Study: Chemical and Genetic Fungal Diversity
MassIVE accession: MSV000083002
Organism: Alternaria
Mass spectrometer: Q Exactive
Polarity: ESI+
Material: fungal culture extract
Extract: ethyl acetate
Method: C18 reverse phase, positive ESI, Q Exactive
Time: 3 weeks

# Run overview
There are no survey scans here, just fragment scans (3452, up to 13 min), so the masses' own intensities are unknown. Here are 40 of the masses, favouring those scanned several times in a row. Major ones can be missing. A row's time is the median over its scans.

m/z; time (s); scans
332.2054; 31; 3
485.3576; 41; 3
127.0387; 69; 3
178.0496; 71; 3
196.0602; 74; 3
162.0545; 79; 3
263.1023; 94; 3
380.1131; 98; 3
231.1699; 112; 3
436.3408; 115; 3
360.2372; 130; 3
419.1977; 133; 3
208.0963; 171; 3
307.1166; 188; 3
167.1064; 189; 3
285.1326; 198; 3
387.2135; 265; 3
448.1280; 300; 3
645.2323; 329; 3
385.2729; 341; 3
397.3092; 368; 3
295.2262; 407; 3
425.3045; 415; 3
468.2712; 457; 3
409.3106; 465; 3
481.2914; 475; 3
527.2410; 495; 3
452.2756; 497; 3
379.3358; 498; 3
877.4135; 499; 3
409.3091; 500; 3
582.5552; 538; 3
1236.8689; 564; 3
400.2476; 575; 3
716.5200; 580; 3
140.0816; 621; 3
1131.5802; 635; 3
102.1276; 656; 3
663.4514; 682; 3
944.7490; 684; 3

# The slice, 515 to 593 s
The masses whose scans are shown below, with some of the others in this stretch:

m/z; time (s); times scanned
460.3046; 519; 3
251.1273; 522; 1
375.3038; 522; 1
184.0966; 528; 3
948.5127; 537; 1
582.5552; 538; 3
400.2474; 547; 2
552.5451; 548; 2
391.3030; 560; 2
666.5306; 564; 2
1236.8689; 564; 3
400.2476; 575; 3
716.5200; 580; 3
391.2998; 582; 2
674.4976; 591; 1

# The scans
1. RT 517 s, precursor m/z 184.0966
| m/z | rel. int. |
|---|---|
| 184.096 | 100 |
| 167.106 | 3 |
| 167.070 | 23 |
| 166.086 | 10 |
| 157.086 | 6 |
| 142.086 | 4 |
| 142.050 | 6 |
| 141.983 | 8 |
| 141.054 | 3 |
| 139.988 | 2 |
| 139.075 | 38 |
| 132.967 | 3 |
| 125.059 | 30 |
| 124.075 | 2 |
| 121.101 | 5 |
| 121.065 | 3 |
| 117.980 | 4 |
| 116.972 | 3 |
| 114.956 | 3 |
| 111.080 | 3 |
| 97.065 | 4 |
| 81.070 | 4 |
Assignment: Composition C9H14NO3+; not identified further.
Candidates for C9H13NO3 [M+H]+, with the chance of each:
- 3-Aipta, CC(=O)C1=C(O)C(C(C)C)NC1=O, p=0.10
- not listed, p=0.90

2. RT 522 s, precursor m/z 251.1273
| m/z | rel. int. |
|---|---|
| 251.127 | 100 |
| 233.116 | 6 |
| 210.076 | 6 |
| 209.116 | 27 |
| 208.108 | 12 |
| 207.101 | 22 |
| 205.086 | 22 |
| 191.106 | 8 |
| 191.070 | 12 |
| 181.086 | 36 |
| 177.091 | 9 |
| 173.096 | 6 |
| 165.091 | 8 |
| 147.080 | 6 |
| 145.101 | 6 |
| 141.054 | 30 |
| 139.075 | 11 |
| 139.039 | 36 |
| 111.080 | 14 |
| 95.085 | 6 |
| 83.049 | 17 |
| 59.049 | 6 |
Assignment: Composition C14H19O4+; not identified further.
Candidates, with the chance of each:
- Phomapyrone G, COc1cc(C(C)=CC2(C)OC2C)oc(=O)c1C as [M+H]+, p=0.07
- COc1cc(=O)oc(C(C)=CC2(C)OC2C)c1C as [M+H]+ (in silico), p=0.05
- COc1cc(C(C)(O)C=C(C)C(C)O)oc(=O)c1C as [M+H-H2O]+, p=0.05
- not listed, p=0.83

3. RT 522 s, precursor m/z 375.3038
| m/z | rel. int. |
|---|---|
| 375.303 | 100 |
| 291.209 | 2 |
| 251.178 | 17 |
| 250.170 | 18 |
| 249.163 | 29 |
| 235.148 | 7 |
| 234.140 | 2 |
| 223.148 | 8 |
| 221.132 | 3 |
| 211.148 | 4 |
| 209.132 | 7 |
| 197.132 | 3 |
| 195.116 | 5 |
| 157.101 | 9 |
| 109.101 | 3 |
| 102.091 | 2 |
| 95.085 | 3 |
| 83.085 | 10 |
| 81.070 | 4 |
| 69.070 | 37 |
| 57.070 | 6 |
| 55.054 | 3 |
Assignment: Composition C28H39+; not identified further.

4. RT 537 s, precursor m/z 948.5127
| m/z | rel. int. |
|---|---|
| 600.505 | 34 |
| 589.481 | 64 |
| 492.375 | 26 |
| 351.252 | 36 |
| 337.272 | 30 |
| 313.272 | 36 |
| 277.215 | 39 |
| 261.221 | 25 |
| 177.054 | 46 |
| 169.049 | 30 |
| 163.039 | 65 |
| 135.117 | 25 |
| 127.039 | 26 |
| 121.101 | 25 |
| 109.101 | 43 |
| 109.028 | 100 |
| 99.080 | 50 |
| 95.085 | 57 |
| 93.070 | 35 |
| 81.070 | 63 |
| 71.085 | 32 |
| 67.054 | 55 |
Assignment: Fragments with one fitting formula: 109.028 C6H5O2+, 99.080 C6H11O+, 95.085 C7H11+, 81.070 C6H9+, 67.054 C5H7+.

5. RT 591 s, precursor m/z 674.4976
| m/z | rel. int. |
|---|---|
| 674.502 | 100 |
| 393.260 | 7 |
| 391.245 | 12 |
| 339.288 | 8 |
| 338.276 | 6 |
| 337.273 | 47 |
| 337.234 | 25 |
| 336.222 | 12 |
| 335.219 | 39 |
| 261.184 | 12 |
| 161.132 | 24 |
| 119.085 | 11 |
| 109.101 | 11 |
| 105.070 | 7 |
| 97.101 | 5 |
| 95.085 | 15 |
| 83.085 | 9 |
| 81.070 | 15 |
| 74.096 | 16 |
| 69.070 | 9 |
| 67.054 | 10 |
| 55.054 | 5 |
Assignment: Fragments with one fitting formula: 161.132 C12H17+, 109.101 C8H13+, 95.085 C7H11+, 81.070 C6H9+, 74.096 C4H12N+.

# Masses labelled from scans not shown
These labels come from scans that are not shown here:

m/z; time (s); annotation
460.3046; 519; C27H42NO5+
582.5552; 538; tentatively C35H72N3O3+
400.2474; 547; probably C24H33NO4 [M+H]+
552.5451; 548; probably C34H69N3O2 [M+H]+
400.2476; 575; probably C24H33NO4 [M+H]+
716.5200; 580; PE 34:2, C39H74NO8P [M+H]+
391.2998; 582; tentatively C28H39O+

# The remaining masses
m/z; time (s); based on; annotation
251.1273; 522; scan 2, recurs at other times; C14H19O4+ (perhaps background, or a peak's tail)
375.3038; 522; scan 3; C28H39+
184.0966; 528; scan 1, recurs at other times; C9H14NO3+ (perhaps background, or a peak's tail)
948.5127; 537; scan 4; unlabelled
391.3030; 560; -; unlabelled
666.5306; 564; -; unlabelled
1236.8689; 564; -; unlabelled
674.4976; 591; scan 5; unlabelled